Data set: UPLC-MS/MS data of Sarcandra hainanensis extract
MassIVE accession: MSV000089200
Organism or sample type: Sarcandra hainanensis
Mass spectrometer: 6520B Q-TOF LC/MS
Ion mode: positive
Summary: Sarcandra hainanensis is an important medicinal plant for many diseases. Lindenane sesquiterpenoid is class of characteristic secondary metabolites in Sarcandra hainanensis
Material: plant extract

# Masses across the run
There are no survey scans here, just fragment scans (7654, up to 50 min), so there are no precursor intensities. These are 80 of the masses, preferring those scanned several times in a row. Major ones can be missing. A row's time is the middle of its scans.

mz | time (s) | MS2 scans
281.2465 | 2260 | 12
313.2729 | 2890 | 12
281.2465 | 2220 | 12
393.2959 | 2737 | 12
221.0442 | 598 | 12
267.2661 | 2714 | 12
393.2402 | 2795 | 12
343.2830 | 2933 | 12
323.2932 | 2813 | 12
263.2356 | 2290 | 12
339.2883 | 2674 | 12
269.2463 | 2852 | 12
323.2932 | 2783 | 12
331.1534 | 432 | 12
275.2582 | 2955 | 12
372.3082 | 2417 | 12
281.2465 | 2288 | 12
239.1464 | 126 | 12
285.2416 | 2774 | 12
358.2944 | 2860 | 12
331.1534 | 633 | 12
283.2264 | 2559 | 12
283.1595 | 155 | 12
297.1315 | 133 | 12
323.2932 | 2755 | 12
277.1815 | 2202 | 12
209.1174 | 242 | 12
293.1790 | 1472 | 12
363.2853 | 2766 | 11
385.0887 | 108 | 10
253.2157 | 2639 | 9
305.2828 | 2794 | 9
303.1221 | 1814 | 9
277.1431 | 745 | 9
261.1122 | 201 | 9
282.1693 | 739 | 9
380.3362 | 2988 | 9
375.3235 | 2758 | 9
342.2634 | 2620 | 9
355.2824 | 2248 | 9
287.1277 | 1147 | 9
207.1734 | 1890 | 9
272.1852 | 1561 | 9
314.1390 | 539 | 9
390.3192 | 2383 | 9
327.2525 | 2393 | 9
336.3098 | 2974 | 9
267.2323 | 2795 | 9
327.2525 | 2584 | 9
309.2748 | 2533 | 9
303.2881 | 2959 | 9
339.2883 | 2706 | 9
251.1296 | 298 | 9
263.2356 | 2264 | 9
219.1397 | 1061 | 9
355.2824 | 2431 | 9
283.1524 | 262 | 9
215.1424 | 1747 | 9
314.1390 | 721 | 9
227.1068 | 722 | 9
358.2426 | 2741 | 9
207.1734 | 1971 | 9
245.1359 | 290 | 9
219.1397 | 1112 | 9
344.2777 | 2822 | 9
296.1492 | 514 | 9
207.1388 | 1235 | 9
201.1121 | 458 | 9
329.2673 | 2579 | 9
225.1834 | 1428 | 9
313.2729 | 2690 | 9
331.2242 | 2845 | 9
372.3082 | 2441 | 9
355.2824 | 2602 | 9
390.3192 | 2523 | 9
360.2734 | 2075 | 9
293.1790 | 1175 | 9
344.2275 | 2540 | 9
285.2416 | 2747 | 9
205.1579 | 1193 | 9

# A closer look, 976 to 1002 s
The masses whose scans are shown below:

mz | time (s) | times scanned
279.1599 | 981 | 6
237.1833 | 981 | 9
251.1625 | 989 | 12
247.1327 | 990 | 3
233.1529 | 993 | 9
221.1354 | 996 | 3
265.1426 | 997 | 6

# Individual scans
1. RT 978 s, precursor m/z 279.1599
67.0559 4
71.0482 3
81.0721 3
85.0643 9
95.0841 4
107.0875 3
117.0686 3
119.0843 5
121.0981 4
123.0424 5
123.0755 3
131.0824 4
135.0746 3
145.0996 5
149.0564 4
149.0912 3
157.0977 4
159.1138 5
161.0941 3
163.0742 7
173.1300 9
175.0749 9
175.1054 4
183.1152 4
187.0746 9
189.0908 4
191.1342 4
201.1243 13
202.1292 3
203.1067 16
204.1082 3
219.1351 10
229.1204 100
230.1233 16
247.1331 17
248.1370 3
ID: C16H23O4+; most likely C16H22O4 as [M+H]+. No structure assigned. Estimated probability 0.89.
Assigned peaks:
m/z 247.1331 C15H19O3+ (loss of CH4O)
m/z 229.1204 C15H17O2+
m/z 219.1351 C14H19O2+ (loss of C2H4O2)
m/z 203.1067 C13H15O2+ (loss of C3H8O2)
m/z 175.0749 C11H11O2+
m/z 173.1300 C13H17+
m/z 163.0742 C10H11O2+
m/z 123.0424 C7H7O2+
m/z 119.0843 C9H11+
m/z 95.0841 C7H11+
m/z 85.0643 C5H9O+

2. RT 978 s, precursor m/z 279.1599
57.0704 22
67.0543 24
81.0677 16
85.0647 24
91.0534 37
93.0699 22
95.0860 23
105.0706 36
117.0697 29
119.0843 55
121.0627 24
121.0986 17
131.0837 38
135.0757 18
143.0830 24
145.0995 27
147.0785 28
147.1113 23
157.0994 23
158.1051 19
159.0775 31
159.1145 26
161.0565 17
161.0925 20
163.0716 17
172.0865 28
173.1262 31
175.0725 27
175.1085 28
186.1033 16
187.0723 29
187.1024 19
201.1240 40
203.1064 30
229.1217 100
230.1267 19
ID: C16H23O4+; most likely C16H22O4 as [M+H]+. No structure assigned. Estimated probability 0.77.
Assigned peaks:
m/z 229.1217 C15H17O2+
m/z 203.1064 C13H15O2+ (loss of C3H8O2)
m/z 159.1145 C12H15+
m/z 157.0994 C12H13+
m/z 147.0785 C10H11O+
m/z 121.0627 C8H9O+
m/z 119.0843 C9H11+
m/z 117.0697 C9H9+
m/z 105.0706 C8H9+
m/z 95.0860 C7H11+
m/z 93.0699 C7H9+
m/z 91.0534 C7H7+
m/z 85.0647 C5H9O+
m/z 67.0543 C5H7+
m/z 57.0704 C4H9+

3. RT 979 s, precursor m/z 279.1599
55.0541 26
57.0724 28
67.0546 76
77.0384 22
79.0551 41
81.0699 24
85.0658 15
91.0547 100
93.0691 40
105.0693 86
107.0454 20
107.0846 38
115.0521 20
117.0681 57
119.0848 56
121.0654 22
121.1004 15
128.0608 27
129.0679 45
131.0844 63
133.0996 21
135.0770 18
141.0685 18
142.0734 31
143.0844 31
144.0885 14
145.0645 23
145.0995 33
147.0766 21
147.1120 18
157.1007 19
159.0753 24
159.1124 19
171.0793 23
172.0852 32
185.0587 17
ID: C16H23O4+; most likely C16H22O4 as [M+H]+. No structure assigned. Estimated probability 0.85.
Assigned peaks:
m/z 157.1007 C12H13+
m/z 145.0645 C10H9O+
m/z 143.0844 C11H11+
m/z 141.0685 C11H9+
m/z 121.0654 C8H9O+
m/z 119.0848 C9H11+
m/z 117.0681 C9H9+
m/z 107.0846 C8H11+
m/z 105.0693 C8H9+
m/z 93.0691 C7H9+
m/z 91.0547 C7H7+
m/z 85.0658 C5H9O+
m/z 81.0699 C6H9+
m/z 79.0551 C6H7+
m/z 77.0384 C6H5+
m/z 67.0546 C5H7+
m/z 55.0541 C4H7+

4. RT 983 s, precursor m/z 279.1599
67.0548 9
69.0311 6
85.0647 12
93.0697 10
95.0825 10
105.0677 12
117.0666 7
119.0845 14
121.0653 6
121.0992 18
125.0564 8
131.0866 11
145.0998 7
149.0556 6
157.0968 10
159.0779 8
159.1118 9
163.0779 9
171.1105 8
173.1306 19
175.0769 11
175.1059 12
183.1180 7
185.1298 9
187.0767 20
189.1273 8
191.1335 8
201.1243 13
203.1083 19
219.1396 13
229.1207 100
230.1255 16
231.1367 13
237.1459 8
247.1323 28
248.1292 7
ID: C16H23O4+; most likely C16H22O4 as [M+H]+. No structure assigned. Estimated probability 0.86.
Assigned peaks:
m/z 247.1323 C15H19O3+ (loss of CH4O)
m/z 237.1459 C14H21O3+ (loss of C2H2O)
m/z 231.1367 C15H19O2+ (loss of CH4O2)
m/z 229.1207 C15H17O2+
m/z 189.1273 C13H17O+ (loss of C3H6O3)
m/z 185.1298 C14H17+ (loss of C2H6O4)
m/z 173.1306 C13H17+
m/z 121.0653 C8H9O+
m/z 119.0845 C9H11+
m/z 93.0697 C7H9+
m/z 85.0647 C5H9O+
m/z 67.0548 C5H7+

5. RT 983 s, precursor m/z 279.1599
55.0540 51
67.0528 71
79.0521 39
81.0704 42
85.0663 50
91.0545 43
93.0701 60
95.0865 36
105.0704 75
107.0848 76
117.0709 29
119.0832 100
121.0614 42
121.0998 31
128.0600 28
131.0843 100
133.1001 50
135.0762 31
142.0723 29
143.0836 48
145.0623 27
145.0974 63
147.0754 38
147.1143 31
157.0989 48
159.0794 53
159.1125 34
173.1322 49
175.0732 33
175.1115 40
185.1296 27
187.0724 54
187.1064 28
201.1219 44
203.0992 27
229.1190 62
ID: C16H23O4+; most likely C16H22O4 as [M+H]+. No structure assigned. Estimated probability 0.78.
Assigned peaks:
m/z 229.1190 C15H17O2+
m/z 175.1115 C12H15O+
m/z 175.0732 C11H11O2+
m/z 173.1322 C13H17+
m/z 159.0794 C11H11O+
m/z 157.0989 C12H13+
m/z 143.0836 C11H11+
m/z 107.0848 C8H11+
m/z 105.0704 C8H9+
m/z 95.0865 C7H11+
m/z 93.0701 C7H9+
m/z 91.0545 C7H7+
m/z 81.0704 C6H9+
m/z 67.0528 C5H7+
m/z 55.0540 C4H7+

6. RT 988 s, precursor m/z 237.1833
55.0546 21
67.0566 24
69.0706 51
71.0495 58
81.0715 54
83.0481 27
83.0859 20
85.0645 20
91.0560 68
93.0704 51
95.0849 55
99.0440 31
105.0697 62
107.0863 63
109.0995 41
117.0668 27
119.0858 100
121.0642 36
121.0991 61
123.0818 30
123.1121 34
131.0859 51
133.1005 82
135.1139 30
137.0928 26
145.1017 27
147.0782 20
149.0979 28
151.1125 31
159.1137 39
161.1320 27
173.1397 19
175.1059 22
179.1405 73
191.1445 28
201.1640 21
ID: C15H25O2+; most likely C15H24O2 as [M+H]+. No structure assigned. Estimated probability 0.91.
Assigned peaks:
m/z 201.1640 C15H21+ (loss of 2 H2O)
m/z 179.1405 C12H19O+ (loss of C3H6O)
m/z 161.1320 C12H17+ (loss of C3H8O2)
m/z 151.1125 C10H15O+ (loss of C5H10O)
m/z 121.0642 C8H9O+
m/z 119.0858 C9H11+
m/z 109.0995 C8H13+
m/z 107.0863 C8H11+
m/z 105.0697 C8H9+
m/z 99.0440 C5H7O2+
m/z 95.0849 C7H11+
m/z 93.0704 C7H9+
m/z 85.0645 C5H9O+
m/z 83.0859 C6H11+
m/z 83.0481 C5H7O+
m/z 71.0495 C4H7O+
m/z 69.0706 C5H9+
m/z 55.0546 C4H7+

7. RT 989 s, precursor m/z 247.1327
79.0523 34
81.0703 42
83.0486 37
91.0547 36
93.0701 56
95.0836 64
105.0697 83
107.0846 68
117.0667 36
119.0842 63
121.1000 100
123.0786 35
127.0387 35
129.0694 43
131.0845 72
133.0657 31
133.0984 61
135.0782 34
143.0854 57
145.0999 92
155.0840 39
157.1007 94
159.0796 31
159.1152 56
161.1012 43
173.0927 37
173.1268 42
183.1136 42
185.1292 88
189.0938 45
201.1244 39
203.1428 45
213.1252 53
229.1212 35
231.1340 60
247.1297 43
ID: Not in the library, but it fragments like Damsin (C=C1C(=O)OC2C1CCC(C)C1CCC(=O)C12C) offset by -2.0157 = -H2. Ion C15H19O3+, neutral C15H18O3. Most simply two fewer hydrogens (one more ring or double bond), position undetermined. Treat the relationship as a lead only.
Assigned peaks:
m/z 247.1297 precursor
m/z 229.1212 C15H17O2+ (loss of H2O)
m/z 203.1428 C14H19O+ (loss of CO2)
m/z 159.1152 C12H15+ (loss of C3H4O3)
m/z 159.0796 C11H11O+ (loss of C4H8O2)
m/z 157.1007 C12H13+ (loss of C3H6O3)
m/z 155.0840 C12H11+ (loss of C3H8O3)
m/z 143.0854 C11H11+
m/z 133.0657 C9H9O+
m/z 123.0786 C8H11O+
m/z 119.0842 C9H11+
m/z 107.0846 C8H11+
m/z 105.0697 C8H9+
m/z 95.0836 C7H11+
m/z 93.0701 C7H9+
m/z 91.0547 C7H7+
m/z 81.0703 C6H9+
m/z 79.0523 C6H7+

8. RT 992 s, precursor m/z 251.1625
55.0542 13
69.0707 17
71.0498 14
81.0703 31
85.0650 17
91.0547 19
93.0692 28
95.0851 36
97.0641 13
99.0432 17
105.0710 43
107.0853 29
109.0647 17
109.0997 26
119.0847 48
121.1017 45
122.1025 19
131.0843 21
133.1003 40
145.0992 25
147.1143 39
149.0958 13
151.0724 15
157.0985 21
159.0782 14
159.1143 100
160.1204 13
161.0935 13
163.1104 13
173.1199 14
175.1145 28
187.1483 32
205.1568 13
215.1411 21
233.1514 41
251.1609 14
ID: C15H23O3+; most likely C15H22O3 as [M+H]+. No structure assigned. Estimated probability 0.82.
Assigned peaks:
m/z 251.1609 precursor
m/z 233.1514 C15H21O2+ (loss of H2O)
m/z 215.1411 C15H19O+ (loss of 2 H2O)
m/z 205.1568 C14H21O+ (loss of CH2O2)
m/z 187.1483 C14H19+ (loss of CH2O2 + H2O)
m/z 163.1104 C11H15O+ (loss of C4H8O2)
m/z 149.0958 C10H13O+
m/z 119.0847 C9H11+
m/z 109.0997 C8H13+
m/z 109.0647 C7H9O+
m/z 107.0853 C8H11+
m/z 99.0432 C5H7O2+
m/z 97.0641 C6H9O+
m/z 95.0851 C7H11+
m/z 93.0692 C7H9+
m/z 91.0547 C7H7+
m/z 85.0650 C5H9O+
m/z 81.0703 C6H9+
m/z 71.0498 C4H7O+
m/z 69.0707 C5H9+
m/z 55.0542 C4H7+

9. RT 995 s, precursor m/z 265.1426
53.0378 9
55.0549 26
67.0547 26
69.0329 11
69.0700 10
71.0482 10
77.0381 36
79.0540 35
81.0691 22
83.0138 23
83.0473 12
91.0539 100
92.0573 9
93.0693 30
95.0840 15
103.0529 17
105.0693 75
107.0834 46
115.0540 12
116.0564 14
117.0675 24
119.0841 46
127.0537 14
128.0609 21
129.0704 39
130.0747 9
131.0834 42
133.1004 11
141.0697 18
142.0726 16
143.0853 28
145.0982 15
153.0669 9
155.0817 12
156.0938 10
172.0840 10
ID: C15H21O4+; most likely C15H20O4 as [M+H]+. No structure assigned. Estimated probability 0.96. Class: Prenol lipids.
Structure candidates for C15H20O4 [M+H]+, most likely first:
C=C1C(=O)OCC1CC=C(C)CC1CC(C)C(=O)O1 (28%)
not listed (72%)
Assigned peaks:
m/z 143.0853 C11H11+
m/z 141.0697 C11H9+
m/z 127.0537 C10H7+
m/z 119.0841 C9H11+
m/z 115.0540 C9H7+
m/z 105.0693 C8H9+
m/z 103.0529 C8H7+
m/z 95.0840 C7H11+
m/z 93.0693 C7H9+
m/z 91.0539 C7H7+
m/z 83.0473 C5H7O+
m/z 83.0138 C4H3O2+
m/z 81.0691 C6H9+
m/z 79.0540 C6H7+
m/z 77.0381 C6H5+
m/z 71.0482 C4H7O+
m/z 69.0700 C5H9+
m/z 69.0329 C4H5O+
m/z 67.0547 C5H7+
m/z 55.0549 C4H7+
m/z 53.0378 C4H5+

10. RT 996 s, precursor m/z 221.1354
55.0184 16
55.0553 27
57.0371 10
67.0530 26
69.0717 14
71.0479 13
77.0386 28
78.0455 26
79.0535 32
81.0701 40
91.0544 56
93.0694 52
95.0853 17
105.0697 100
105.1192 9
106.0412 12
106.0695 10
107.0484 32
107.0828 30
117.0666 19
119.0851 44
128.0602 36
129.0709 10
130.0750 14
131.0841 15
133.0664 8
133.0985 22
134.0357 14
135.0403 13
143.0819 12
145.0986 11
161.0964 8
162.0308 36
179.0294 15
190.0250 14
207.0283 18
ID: Formula candidates: C14H21S+ 0.28; C10H21O5+ 0.09. Low-mass fragments fit 119.0851 C9H11+, 105.0697 C8H9+, 95.0853 C7H11+, 91.0544 C7H7+, 81.0701 C6H9+, 77.0386 C6H5+, 55.0553 C4H7+. Often a marker: 91.0544 (benzyl or tropylium); isomers are possible.

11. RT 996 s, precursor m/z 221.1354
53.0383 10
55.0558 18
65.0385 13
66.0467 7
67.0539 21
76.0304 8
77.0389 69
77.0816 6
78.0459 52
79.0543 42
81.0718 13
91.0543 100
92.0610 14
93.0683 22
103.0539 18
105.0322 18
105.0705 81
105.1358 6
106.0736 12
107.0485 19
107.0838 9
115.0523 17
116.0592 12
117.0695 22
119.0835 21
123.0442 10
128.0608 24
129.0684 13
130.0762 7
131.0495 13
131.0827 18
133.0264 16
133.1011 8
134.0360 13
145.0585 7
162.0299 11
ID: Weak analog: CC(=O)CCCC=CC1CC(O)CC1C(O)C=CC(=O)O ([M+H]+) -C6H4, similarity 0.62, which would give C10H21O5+. Formula candidates: C14H21S+ 0.42; C10H21O5+ 0.17. Low-mass fragments fit 117.0695 C9H9+, 103.0539 C8H7+, 91.0543 C7H7+, 79.0543 C6H7+, 77.0389 C6H5+, 67.0539 C5H7+, 65.0385 C5H5+, 53.0383 C4H5+. Often a marker: 91.0543 (benzyl or tropylium); isomers are possible.

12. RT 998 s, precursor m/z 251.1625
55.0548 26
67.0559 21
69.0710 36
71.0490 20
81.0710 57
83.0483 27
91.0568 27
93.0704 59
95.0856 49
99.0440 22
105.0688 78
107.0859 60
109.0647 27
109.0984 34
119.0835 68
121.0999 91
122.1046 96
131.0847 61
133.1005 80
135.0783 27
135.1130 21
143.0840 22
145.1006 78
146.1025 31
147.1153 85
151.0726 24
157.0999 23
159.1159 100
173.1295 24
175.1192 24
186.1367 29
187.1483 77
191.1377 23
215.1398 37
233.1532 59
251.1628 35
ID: C15H23O3+; most likely C15H22O3 as [M+H]+. No structure assigned. Estimated probability 0.92.
Assigned peaks:
m/z 251.1628 precursor
m/z 233.1532 C15H21O2+ (loss of H2O)
m/z 187.1483 C14H19+ (loss of CH2O2 + H2O)
m/z 159.1159 C12H15+ (loss of C3H8O3)
m/z 157.0999 C12H13+
m/z 147.1153 C11H15+
m/z 135.0783 C9H11O+
m/z 119.0835 C9H11+
m/z 109.0647 C7H9O+
m/z 107.0859 C8H11+
m/z 105.0688 C8H9+
m/z 99.0440 C5H7O2+
m/z 95.0856 C7H11+
m/z 93.0704 C7H9+
m/z 83.0483 C5H7O+
m/z 81.0710 C6H9+
m/z 71.0490 C4H7O+
m/z 69.0710 C5H9+
m/z 55.0548 C4H7+

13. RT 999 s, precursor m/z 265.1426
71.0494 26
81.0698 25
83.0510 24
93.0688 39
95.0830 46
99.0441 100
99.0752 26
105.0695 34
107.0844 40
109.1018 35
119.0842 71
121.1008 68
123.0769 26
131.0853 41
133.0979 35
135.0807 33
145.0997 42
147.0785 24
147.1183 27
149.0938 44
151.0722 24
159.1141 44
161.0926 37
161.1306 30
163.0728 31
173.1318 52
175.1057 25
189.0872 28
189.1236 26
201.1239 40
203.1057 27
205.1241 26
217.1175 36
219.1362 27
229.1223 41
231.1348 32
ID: Ion formula C15H21O4+; adduct and structure open. Estimated probability 0.99.
Structure candidates for C15H20O4 [M+H]+, most likely first:
CC1=CCCC(C)C(=O)C=C2C(C)C(=O)OC2(O)C1 (10%)
C=C1C(=O)OCC1CC=C(C)CC1CC(C)C(=O)O1 (7%)
not listed (83%)
Assigned peaks:
m/z 229.1223 C15H17O2+ (loss of 2 H2O)
m/z 219.1362 C14H19O2+ (loss of CH2O2)
m/z 203.1057 C13H15O2+ (loss of C2H6O2)
m/z 173.1318 C13H17+ (loss of C2H4O4)
m/z 161.1306 C12H17+
m/z 149.0938 C10H13O+
m/z 147.0785 C10H11O+
m/z 135.0807 C9H11O+
m/z 119.0842 C9H11+
m/z 109.1018 C8H13+
m/z 107.0844 C8H11+
m/z 105.0695 C8H9+
m/z 99.0441 C5H7O2+
m/z 93.0688 C7H9+
m/z 81.0698 C6H9+
m/z 71.0494 C4H7O+

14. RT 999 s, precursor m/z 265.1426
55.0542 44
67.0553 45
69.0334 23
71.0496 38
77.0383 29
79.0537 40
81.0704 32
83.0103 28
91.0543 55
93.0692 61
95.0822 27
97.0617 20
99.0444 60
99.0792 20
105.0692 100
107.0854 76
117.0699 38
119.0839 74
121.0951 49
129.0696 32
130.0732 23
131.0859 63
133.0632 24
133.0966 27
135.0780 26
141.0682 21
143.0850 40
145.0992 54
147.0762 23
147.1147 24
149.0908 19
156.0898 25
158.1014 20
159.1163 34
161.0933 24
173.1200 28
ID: C15H21O4+; most likely C15H20O4 as [M+H]+. No structure assigned. Estimated probability 0.91.
Structure candidates for C15H20O4 [M+H]+, most likely first:
C=C1C(=O)OCC1CC=C(C)CC1CC(C)C(=O)O1 (45%)
not listed (55%)
Assigned peaks:
m/z 159.1163 C12H15+
m/z 147.1147 C11H15+
m/z 143.0850 C11H11+
m/z 141.0682 C11H9+
m/z 133.0632 C9H9O+
m/z 119.0839 C9H11+
m/z 117.0699 C9H9+
m/z 107.0854 C8H11+
m/z 105.0692 C8H9+
m/z 99.0792 C6H11O+
m/z 99.0444 C5H7O2+
m/z 93.0692 C7H9+
m/z 91.0543 C7H7+
m/z 81.0704 C6H9+
m/z 79.0537 C6H7+
m/z 77.0383 C6H5+
m/z 71.0496 C4H7O+
m/z 69.0334 C4H5O+
m/z 67.0553 C5H7+
m/z 55.0542 C4H7+

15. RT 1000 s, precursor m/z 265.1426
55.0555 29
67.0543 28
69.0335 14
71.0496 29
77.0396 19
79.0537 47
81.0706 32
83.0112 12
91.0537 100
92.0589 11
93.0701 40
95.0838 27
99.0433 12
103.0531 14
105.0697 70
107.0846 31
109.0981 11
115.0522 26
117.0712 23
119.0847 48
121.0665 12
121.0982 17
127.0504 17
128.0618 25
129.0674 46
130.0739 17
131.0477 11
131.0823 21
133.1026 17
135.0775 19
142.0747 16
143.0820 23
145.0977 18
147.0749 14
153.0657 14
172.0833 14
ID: C15H21O4+; most likely C15H20O4 as [M+H]+. No structure assigned. Estimated probability 0.95.
Structure candidates for C15H20O4 [M+H]+, most likely first:
C=C1C(=O)OCC1CC=C(C)CC1CC(C)C(=O)O1 (28%)
not listed (72%)
Assigned peaks:
m/z 131.0477 C9H7O+
m/z 119.0847 C9H11+
m/z 115.0522 C9H7+
m/z 107.0846 C8H11+
m/z 105.0697 C8H9+
m/z 103.0531 C8H7+
m/z 99.0433 C5H7O2+
m/z 95.0838 C7H11+
m/z 93.0701 C7H9+
m/z 91.0537 C7H7+
m/z 83.0112 C4H3O2+
m/z 81.0706 C6H9+
m/z 79.0537 C6H7+
m/z 77.0396 C6H5+
m/z 71.0496 C4H7O+
m/z 69.0335 C4H5O+
m/z 67.0543 C5H7+
m/z 55.0555 C4H7+

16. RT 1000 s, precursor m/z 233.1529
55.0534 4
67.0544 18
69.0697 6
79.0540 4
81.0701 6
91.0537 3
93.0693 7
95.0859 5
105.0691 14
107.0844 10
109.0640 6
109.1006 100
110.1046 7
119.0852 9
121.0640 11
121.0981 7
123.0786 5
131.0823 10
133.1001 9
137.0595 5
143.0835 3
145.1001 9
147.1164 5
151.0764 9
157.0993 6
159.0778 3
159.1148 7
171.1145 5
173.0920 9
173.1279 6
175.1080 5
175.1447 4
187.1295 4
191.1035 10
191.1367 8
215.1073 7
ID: Ion formula C15H21O2+; adduct and structure open. Estimated probability 1.00.
Assigned peaks:
m/z 171.1145 C13H15+ (loss of C2H6O2)
m/z 159.1148 C12H15+ (loss of C3H6O2)
m/z 157.0993 C12H13+ (loss of C3H8O2)
m/z 147.1164 C11H15+ (loss of C4H6O2)
m/z 137.0595 C8H9O2+ (loss of C7H12)
m/z 123.0786 C8H11O+
m/z 121.0640 C8H9O+
m/z 119.0852 C9H11+
m/z 109.1006 C8H13+
m/z 109.0640 C7H9O+
m/z 107.0844 C8H11+
m/z 105.0691 C8H9+
m/z 95.0859 C7H11+
m/z 93.0693 C7H9+
m/z 81.0701 C6H9+
m/z 79.0540 C6H7+
m/z 69.0697 C5H9+
m/z 67.0544 C5H7+
m/z 55.0534 C4H7+

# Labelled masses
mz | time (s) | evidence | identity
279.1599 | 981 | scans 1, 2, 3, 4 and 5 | probably C16H22O4 [M+H]+
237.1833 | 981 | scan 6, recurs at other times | probably C15H24O2 [M+H]+ (perhaps background, or a peak's tail)
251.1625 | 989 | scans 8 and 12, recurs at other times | probably C15H22O3 [M+H]+ (perhaps background, or a peak's tail)
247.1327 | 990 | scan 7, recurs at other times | C15H19O3+ (perhaps background, or a peak's tail)
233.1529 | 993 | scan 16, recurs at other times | C15H21O2+ (perhaps background, or a peak's tail)
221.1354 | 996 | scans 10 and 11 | unlabelled
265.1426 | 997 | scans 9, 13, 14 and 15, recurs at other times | probably C15H20O4 [M+H]+ (perhaps background, or a peak's tail)